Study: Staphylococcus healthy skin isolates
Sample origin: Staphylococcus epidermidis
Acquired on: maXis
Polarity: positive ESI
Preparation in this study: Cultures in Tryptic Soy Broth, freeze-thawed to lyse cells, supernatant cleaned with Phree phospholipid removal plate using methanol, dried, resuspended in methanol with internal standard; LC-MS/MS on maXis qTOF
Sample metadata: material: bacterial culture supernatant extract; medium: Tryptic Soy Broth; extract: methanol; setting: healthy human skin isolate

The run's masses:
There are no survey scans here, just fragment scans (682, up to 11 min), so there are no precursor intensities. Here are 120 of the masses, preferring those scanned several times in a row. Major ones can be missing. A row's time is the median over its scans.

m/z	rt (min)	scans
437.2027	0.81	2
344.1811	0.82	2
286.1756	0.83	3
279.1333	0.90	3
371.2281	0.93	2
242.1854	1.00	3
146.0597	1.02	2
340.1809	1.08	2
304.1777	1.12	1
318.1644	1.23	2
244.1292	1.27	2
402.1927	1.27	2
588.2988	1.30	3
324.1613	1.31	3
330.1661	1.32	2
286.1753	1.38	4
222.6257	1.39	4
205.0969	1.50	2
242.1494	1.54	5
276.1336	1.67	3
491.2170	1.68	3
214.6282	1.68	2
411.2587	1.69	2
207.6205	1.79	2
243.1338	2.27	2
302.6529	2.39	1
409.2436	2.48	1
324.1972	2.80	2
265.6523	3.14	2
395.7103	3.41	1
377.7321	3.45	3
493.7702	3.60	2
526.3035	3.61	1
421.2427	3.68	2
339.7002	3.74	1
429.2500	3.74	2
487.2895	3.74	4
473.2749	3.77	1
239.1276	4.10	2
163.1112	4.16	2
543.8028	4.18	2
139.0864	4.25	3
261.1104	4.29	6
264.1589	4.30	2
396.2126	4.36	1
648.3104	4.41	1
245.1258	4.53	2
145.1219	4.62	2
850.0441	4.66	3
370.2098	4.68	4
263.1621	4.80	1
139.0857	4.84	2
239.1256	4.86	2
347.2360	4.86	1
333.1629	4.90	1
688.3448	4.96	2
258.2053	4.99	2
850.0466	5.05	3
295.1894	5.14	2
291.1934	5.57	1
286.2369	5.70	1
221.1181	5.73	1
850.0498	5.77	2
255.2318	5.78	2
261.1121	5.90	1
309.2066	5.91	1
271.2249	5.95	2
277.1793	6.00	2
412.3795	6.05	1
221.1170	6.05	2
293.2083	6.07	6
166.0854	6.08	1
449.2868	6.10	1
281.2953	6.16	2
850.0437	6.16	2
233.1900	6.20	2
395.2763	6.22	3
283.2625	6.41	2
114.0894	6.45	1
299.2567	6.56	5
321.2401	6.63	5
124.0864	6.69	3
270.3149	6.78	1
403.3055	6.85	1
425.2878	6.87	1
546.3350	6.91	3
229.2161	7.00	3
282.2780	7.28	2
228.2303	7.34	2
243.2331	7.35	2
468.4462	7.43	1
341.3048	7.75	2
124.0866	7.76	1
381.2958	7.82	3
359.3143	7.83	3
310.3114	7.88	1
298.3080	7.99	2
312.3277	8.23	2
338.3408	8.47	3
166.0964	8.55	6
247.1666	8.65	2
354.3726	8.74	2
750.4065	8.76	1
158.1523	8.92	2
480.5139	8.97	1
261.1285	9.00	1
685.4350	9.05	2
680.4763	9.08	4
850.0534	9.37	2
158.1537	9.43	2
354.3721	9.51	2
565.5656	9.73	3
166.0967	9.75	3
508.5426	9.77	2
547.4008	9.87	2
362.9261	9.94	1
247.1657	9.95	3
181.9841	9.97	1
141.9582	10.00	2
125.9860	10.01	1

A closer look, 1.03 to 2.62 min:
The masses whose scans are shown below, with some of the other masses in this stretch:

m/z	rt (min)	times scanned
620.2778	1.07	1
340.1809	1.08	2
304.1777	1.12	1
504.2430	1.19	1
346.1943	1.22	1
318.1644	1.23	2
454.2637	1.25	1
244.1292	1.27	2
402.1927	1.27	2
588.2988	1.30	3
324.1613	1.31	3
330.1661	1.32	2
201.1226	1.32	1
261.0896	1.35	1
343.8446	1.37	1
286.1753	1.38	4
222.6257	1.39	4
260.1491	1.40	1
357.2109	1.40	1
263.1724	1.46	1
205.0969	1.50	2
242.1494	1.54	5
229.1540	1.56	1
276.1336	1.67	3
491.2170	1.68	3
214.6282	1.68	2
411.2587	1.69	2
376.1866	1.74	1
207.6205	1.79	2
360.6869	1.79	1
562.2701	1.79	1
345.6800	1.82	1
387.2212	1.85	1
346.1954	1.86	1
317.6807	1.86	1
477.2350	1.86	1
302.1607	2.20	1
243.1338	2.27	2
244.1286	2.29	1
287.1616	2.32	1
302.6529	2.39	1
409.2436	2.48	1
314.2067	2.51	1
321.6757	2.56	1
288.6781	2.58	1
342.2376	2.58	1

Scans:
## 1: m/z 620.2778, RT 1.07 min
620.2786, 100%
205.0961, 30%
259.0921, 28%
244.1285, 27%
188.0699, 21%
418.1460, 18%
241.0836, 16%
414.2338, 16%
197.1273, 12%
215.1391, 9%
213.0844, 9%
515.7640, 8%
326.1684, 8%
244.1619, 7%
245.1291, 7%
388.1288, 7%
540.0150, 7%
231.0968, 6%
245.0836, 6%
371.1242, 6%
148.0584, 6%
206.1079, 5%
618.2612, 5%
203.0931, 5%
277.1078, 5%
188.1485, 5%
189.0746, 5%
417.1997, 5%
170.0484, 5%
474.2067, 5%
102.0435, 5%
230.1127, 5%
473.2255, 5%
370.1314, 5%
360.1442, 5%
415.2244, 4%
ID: Ion C25H42N5O13+, likely [M+H]+ of C25H41N5O13; structure open. A better scan would help confirm this. Confidence 0.91.
Peak assignments: m/z 620.2786 C25H42N5O13+ precursor; m/z 388.1288 C10H22N5O11+; m/z 259.0921 C10H15N2O6+; m/z 244.1285 C10H18N3O4+; m/z 231.0968 C9H15N2O5+; m/z 230.1127 C9H16N3O4+; m/z 215.1391 C10H19N2O3+; m/z 205.0961 C11H13N2O2+; m/z 197.1273 C10H17N2O2+; m/z 188.1485 C7H18N5O+; m/z 188.0699 C11H10NO2+

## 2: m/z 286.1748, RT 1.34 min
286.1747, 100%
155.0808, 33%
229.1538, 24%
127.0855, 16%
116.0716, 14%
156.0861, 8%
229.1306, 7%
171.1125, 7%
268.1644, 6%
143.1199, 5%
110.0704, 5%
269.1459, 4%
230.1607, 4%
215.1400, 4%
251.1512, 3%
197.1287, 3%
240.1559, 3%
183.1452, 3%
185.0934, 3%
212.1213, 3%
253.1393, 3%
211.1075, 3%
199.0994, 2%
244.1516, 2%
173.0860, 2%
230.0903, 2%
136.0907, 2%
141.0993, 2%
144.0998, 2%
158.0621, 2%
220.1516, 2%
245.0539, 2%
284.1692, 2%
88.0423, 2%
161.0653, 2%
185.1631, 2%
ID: Tentative composition C13H24N3O4+. Confidence 0.57.
Structure candidates for C13H23N3O4 [M+H]+, most likely first: Gly-Pro-Leu, CC(C)CC(NC(=O)C1CCCN1C(=O)CN)C(=O)O: 21%; Gly-Pro-Ile, CCC(C)C(NC(=O)C1CCCN1C(=O)CN)C(=O)O: 8%; not listed: 71%
Peak assignments: m/z 268.1644 C13H22N3O3+; m/z 244.1516 C12H22NO4+; m/z 229.1538 C11H21N2O3+; m/z 220.1516 C10H22NO4+; m/z 215.1400 C10H19N2O3+; m/z 211.1075 C10H15N2O3+; m/z 197.1287 C10H17N2O2+; m/z 185.1631 C10H21N2O+; m/z 185.0934 C8H13N2O3+; m/z 171.1125 C8H15N2O2+; m/z 155.0808 C7H11N2O2+; m/z 144.0998 C7H14NO2+; m/z 127.0855 C6H11N2O+; m/z 116.0716 C5H10NO2+; m/z 110.0704 C5H8N3+

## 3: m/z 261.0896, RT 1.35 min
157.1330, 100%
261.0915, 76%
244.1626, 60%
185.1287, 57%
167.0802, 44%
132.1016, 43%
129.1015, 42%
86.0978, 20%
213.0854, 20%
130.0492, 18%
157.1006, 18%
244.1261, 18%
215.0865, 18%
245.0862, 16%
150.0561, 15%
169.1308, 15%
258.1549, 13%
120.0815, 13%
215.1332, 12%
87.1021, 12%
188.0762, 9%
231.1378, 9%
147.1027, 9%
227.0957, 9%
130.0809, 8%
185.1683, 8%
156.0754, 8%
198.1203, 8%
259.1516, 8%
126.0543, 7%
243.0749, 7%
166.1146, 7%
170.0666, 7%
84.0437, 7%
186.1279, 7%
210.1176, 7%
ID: Tentatively PyroGlu-Met, CSCCC(NC(=O)C1CCC(=O)N1)C(=O)O or a related isomer (C10H16N2O4S, [M+H]+). A better scan would help confirm this. Confidence 0.69.
Structure candidates for C10H16N2O4S [M+H]+, most likely first: PyroGlu-Met, CSCCC(NC(=O)C1CCC(=O)N1)C(=O)O: 27%; not listed: 73%
Peak assignments: m/z 261.0915 C10H17N2O4S+ precursor; m/z 215.0865 C9H15N2O2S+; m/z 213.0854 C9H13N2O4+; m/z 185.1287 C9H17N2O2+; m/z 167.0802 C8H11N2O2+; m/z 157.1330 C8H17N2O+; m/z 150.0561 C8H8NO2+; m/z 147.1027 C7H15O3+; m/z 132.1016 C6H14NO2+; m/z 130.0492 C5H8NO3+; m/z 129.1015 C6H13N2O+; m/z 126.0543 C6H8NO2+; m/z 120.0815 C8H10N+; m/z 86.0978 C5H12N+; m/z 84.0437 C4H6NO+

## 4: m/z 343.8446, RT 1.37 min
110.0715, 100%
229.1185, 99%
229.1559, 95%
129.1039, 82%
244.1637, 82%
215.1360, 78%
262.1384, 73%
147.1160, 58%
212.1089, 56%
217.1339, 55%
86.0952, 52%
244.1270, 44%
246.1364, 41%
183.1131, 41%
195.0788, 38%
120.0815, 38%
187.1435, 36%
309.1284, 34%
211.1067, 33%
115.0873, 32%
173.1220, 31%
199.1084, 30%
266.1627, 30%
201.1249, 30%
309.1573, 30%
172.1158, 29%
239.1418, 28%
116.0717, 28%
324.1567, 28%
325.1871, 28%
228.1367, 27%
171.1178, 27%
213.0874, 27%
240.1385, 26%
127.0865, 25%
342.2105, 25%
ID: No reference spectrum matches. Formula: undetermined. Fragments with one fitting formula: 129.1039 C6H13N2O+, 116.0717 C5H10NO2+, 115.0873 C5H11N2O+, 86.0952 C5H12N+.

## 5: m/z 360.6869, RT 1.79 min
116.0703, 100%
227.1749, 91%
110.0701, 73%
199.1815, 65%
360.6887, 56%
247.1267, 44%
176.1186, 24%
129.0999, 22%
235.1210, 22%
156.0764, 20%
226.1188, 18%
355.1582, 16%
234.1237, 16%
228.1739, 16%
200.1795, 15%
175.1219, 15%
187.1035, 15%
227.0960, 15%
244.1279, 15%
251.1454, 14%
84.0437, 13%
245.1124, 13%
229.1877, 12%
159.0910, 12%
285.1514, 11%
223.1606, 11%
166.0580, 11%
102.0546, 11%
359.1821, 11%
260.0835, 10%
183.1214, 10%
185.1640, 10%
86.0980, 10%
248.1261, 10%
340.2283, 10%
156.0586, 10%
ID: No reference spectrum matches. Formula: undetermined. Fragments with one fitting formula: 116.0703 C5H10NO2+, 102.0546 C4H8NO2+, 86.0980 C5H12N+.

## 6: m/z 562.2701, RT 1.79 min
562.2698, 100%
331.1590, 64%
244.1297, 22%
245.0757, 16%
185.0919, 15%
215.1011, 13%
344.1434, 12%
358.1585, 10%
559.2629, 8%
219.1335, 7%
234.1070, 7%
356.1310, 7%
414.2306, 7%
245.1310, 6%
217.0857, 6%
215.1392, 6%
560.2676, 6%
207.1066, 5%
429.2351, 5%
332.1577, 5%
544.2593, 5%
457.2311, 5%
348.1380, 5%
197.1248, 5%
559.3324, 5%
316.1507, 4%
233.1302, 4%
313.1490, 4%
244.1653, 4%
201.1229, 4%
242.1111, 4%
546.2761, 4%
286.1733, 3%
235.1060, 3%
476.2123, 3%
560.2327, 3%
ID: Tentative composition C23H40N5O11+. This spectrum alone may not be enough to confirm it. Confidence 0.54.
Peak assignments: m/z 544.2593 C23H38N5O10+; m/z 457.2311 C20H33N4O8+; m/z 316.1507 C13H22N3O6+; m/z 245.0757 C9H13N2O6+; m/z 244.1653 C11H22N3O3+; m/z 244.1297 C10H18N3O4+; m/z 234.1070 C8H16N3O5+; m/z 219.1335 C9H19N2O4+; m/z 217.0857 C13H13O3+; m/z 215.1392 C10H19N2O3+; m/z 215.1011 C9H15N2O4+; m/z 207.1066 C6H15N4O4+; m/z 201.1229 C9H17N2O3+; m/z 197.1248 C5H17N4O4+; m/z 185.0919 C8H13N2O3+

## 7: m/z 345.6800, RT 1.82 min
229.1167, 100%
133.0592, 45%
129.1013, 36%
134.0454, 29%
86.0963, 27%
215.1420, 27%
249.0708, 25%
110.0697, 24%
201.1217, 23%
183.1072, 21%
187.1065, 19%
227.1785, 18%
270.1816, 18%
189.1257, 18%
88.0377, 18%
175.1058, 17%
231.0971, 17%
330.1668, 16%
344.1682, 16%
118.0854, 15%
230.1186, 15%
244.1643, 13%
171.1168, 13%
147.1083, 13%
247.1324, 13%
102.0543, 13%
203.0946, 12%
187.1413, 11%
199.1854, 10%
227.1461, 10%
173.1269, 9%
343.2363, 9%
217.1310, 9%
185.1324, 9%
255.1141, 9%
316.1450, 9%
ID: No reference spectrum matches. Formula: undetermined. Fragments with one fitting formula: 118.0854 C5H12NO2+, 102.0543 C4H8NO2+, 88.0377 C3H6NO2+, 86.0963 C5H12N+.

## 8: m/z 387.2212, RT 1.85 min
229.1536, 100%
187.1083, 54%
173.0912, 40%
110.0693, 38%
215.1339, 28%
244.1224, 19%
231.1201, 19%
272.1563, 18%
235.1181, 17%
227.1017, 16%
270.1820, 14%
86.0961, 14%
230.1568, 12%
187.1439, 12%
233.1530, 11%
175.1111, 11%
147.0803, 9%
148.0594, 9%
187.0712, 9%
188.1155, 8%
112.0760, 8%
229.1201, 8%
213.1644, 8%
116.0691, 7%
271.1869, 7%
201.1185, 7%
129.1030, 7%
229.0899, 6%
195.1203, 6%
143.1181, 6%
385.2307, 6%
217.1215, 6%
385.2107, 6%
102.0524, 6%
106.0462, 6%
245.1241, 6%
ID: Ion C17H31N4O6+, likely [M+H]+ of C17H30N4O6; structure open. Confidence 0.81.
Peak assignments: m/z 271.1869 C15H27O4+; m/z 270.1820 C13H24N3O3+; m/z 235.1181 C10H19O6+; m/z 233.1530 C15H21O2+; m/z 231.1201 C11H19O5+; m/z 229.1536 C11H21N2O3+; m/z 227.1017 C10H15N2O4+; m/z 217.1215 C14H17O2+; m/z 187.1439 C9H19N2O2+; m/z 187.1083 C8H15N2O3+; m/z 187.0712 C7H11N2O4+; m/z 175.1111 C12H15O+; m/z 173.0912 C7H13N2O3+; m/z 148.0594 C5H10NO4+; m/z 147.0803 C10H11O+; m/z 143.1181 C7H15N2O+; m/z 129.1030 C6H13N2O+; m/z 110.0693 C5H8N3+; m/z 86.0961 C5H12N+

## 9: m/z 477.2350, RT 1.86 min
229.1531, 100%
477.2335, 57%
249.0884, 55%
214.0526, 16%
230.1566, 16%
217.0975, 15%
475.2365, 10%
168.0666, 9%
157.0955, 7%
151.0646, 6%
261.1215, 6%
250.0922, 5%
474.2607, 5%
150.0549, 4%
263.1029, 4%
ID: Ion C20H37N4O7S+, likely [M+H]+ of C20H36N4O7S; structure open. Confidence 0.88. Class: Polypeptides.
Structure candidates for C20H36N4O7S [M+H]+, most likely first: CCC(C)C(NC(=O)C1CCCN1C(=O)C(CCS(C)=O)NC(=O)C(N)C(C)O)C(=O)O (in silico): 8%; CC(C)CC(NC(=O)C1CCCN1C(=O)C(CCS(C)=O)NC(=O)C(N)C(C)O)C(=O)O (in silico): 3%; not listed: 89%
Peak assignments: m/z 477.2335 C20H37N4O7S+ precursor; m/z 263.1029 C10H19N2O4S+; m/z 229.1531 C11H21N2O3+; m/z 217.0975 C12H13N2O2+; m/z 214.0526 C9H12NO3S+; m/z 168.0666 C8H10NO3+; m/z 157.0955 C7H13N2O2+; m/z 150.0549 C8H8NO2+

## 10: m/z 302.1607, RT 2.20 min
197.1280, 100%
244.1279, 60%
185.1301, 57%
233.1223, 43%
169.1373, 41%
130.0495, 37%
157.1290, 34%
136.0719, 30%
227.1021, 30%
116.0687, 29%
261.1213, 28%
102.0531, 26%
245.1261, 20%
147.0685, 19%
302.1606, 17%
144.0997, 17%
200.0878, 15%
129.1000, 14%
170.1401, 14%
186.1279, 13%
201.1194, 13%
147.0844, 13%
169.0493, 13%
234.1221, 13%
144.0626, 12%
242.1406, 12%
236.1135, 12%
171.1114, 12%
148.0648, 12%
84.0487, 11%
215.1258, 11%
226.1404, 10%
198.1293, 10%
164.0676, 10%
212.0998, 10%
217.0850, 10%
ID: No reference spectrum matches. Formula: undetermined. Precursor loses C2H4O2 to 242.1406. Fragments with one fitting formula: 116.0687 C5H10NO2+, 102.0531 C4H8NO2+.

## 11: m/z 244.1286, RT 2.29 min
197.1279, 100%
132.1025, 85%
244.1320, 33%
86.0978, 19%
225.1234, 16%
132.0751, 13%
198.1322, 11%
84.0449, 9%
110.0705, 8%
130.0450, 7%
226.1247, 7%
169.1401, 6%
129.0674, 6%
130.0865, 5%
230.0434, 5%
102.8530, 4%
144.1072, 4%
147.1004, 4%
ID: Composition C10H18N3O4+; not identified further.

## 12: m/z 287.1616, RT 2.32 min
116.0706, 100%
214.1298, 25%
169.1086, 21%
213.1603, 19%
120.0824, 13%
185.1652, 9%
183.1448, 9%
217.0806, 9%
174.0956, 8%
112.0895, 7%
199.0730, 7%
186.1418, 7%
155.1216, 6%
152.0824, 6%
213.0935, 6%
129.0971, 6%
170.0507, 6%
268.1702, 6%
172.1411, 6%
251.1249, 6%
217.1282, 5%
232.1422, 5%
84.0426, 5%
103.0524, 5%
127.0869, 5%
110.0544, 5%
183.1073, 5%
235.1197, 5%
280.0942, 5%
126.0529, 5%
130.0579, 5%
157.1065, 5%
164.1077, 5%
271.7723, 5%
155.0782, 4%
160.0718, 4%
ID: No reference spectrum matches. Formula: undetermined. Precursor loses C2H2O3 to 213.1603. Fragments with one fitting formula: 116.0706 C5H10NO2+.

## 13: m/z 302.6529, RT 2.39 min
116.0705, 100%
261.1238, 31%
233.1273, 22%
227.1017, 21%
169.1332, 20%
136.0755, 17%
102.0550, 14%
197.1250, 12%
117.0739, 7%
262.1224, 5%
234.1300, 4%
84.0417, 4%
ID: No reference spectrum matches. Formula: undetermined. Fragments with one fitting formula: 102.0550 C4H8NO2+.

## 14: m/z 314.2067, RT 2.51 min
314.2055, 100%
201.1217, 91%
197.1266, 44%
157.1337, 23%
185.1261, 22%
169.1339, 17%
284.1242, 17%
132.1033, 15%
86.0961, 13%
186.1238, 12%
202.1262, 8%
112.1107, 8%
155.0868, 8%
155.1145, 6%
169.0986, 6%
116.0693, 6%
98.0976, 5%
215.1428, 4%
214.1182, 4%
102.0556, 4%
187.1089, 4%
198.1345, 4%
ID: Composition C15H28N3O4+; not identified further. A better scan would help confirm this. Confidence 0.97.
Peak assignments: m/z 314.2055 C15H28N3O4+ precursor; m/z 214.1182 C9H16N3O3+; m/z 201.1217 C9H17N2O3+; m/z 197.1266 C10H17N2O2+; m/z 187.1089 C8H15N2O3+; m/z 186.1238 C8H16N3O2+; m/z 185.1261 C9H17N2O2+; m/z 169.1339 C9H17N2O+; m/z 169.0986 C8H13N2O2+; m/z 157.1337 C8H17N2O+; m/z 155.0868 C12H11+; m/z 132.1033 C6H14NO2+; m/z 116.0693 C5H10NO2+; m/z 112.1107 C7H14N+; m/z 102.0556 C4H8NO2+; m/z 98.0976 C6H12N+; m/z 86.0961 C5H12N+

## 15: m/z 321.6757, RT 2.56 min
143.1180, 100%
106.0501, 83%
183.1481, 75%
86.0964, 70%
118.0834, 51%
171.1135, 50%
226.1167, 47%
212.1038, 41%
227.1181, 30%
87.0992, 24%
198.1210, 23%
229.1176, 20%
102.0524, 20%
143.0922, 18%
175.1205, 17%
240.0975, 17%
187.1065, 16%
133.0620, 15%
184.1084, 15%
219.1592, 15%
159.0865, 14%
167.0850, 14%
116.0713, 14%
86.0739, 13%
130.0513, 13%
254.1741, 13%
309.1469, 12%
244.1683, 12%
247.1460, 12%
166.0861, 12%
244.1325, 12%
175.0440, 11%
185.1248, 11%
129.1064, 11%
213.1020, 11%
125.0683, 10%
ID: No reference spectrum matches. Formula: undetermined. Fragments with one fitting formula: 116.0713 C5H10NO2+, 86.0964 C5H12N+.

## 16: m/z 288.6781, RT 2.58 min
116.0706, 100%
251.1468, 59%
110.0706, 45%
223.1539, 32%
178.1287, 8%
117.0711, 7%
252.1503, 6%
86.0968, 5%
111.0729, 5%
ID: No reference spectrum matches. Formula: undetermined. Fragments with one fitting formula: 86.0968 C5H12N+.

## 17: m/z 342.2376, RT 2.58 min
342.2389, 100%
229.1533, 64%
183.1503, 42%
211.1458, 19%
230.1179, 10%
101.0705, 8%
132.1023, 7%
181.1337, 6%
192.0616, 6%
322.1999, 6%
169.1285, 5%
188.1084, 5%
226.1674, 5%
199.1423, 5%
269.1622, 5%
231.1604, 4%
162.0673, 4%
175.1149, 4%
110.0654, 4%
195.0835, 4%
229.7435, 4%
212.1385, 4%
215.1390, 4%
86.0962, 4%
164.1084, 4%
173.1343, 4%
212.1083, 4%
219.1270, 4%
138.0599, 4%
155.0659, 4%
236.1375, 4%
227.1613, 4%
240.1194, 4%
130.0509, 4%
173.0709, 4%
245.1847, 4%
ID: [M+H]+ of C17H31N3O4; probably diprotin A, CCC(C)C(N)C(=O)N1CCCC1C(=O)NC(C(=O)O)C(C)CC or a near isomer. Confidence 0.73.
Structure candidates for C17H31N3O4 [M+H]+, most likely first: diprotin A, CCC(C)C(N)C(=O)N1CCCC1C(=O)NC(C(=O)O)C(C)CC: 42%; Leu-Pro-Ile, CCC(C)C(NC(=O)C1CCCN1C(=O)C(N)CC(C)C)C(=O)O: 7%; Ile-Pro-Leu, CCC(C)C(N)C(=O)N1CCCC1C(=O)NC(CC(C)C)C(=O)O: 5%; CCC(C)C(NC(=O)C1CCCN1C(=O)C(N)C(C)(C)C)C(=O)O: 4%; not listed: 42%
Peak assignments: m/z 342.2389 C17H32N3O4+ precursor; m/z 245.1847 C12H25N2O3+; m/z 229.1533 C11H21N2O3+; m/z 227.1613 C13H23O3+; m/z 215.1390 C10H19N2O3+; m/z 212.1385 C10H18N3O2+; m/z 199.1423 C10H19N2O2+; m/z 188.1084 C12H14NO+; m/z 183.1503 C10H19N2O+; m/z 181.1337 C10H17N2O+; m/z 173.1343 C13H17+; m/z 173.0709 C10H9N2O+; m/z 164.1084 C10H14NO+; m/z 132.1023 C6H14NO2+; m/z 130.0509 C5H8NO3+; m/z 101.0705 C4H9N2O+; m/z 86.0962 C5H12N+

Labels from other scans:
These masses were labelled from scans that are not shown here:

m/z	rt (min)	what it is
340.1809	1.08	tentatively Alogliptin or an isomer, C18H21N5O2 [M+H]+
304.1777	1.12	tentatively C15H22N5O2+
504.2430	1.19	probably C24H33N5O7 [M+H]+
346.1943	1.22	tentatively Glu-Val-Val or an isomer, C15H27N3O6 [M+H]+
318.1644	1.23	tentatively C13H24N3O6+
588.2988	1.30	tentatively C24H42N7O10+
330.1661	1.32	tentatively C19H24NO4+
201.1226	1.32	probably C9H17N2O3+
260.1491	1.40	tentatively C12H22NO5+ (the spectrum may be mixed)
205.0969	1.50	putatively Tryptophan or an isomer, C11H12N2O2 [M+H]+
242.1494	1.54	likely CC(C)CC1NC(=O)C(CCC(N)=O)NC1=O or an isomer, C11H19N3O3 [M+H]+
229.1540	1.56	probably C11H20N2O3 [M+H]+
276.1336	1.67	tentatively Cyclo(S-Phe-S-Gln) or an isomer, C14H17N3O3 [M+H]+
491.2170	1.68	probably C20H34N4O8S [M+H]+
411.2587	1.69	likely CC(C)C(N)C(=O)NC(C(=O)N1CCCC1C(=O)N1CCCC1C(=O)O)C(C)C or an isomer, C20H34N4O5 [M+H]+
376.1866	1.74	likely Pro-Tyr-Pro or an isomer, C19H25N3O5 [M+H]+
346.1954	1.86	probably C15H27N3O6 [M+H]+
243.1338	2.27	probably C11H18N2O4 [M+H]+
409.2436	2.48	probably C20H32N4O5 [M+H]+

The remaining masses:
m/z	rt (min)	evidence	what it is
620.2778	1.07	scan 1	probably C25H41N5O13 [M+H]+
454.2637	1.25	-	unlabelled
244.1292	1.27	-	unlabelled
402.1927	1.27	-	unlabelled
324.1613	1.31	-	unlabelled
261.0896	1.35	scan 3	tentatively PyroGlu-Met or an isomer, C10H16N2O4S [M+H]+
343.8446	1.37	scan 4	unlabelled
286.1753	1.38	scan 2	tentatively C13H24N3O4+
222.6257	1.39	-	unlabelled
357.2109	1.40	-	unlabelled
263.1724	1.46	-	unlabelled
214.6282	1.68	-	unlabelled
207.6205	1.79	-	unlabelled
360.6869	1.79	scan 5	unlabelled
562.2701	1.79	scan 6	tentatively C23H40N5O11+
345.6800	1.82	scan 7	unlabelled
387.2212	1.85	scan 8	probably C17H30N4O6 [M+H]+
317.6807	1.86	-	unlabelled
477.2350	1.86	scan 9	probably C20H36N4O7S [M+H]+
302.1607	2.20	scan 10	unlabelled
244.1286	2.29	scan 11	probably C10H18N3O4+
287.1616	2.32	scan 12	unlabelled
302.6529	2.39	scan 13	unlabelled
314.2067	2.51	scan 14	probably C15H28N3O4+
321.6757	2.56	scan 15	unlabelled
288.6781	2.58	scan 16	unlabelled
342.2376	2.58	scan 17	likely diprotin A or an isomer, C17H31N3O4 [M+H]+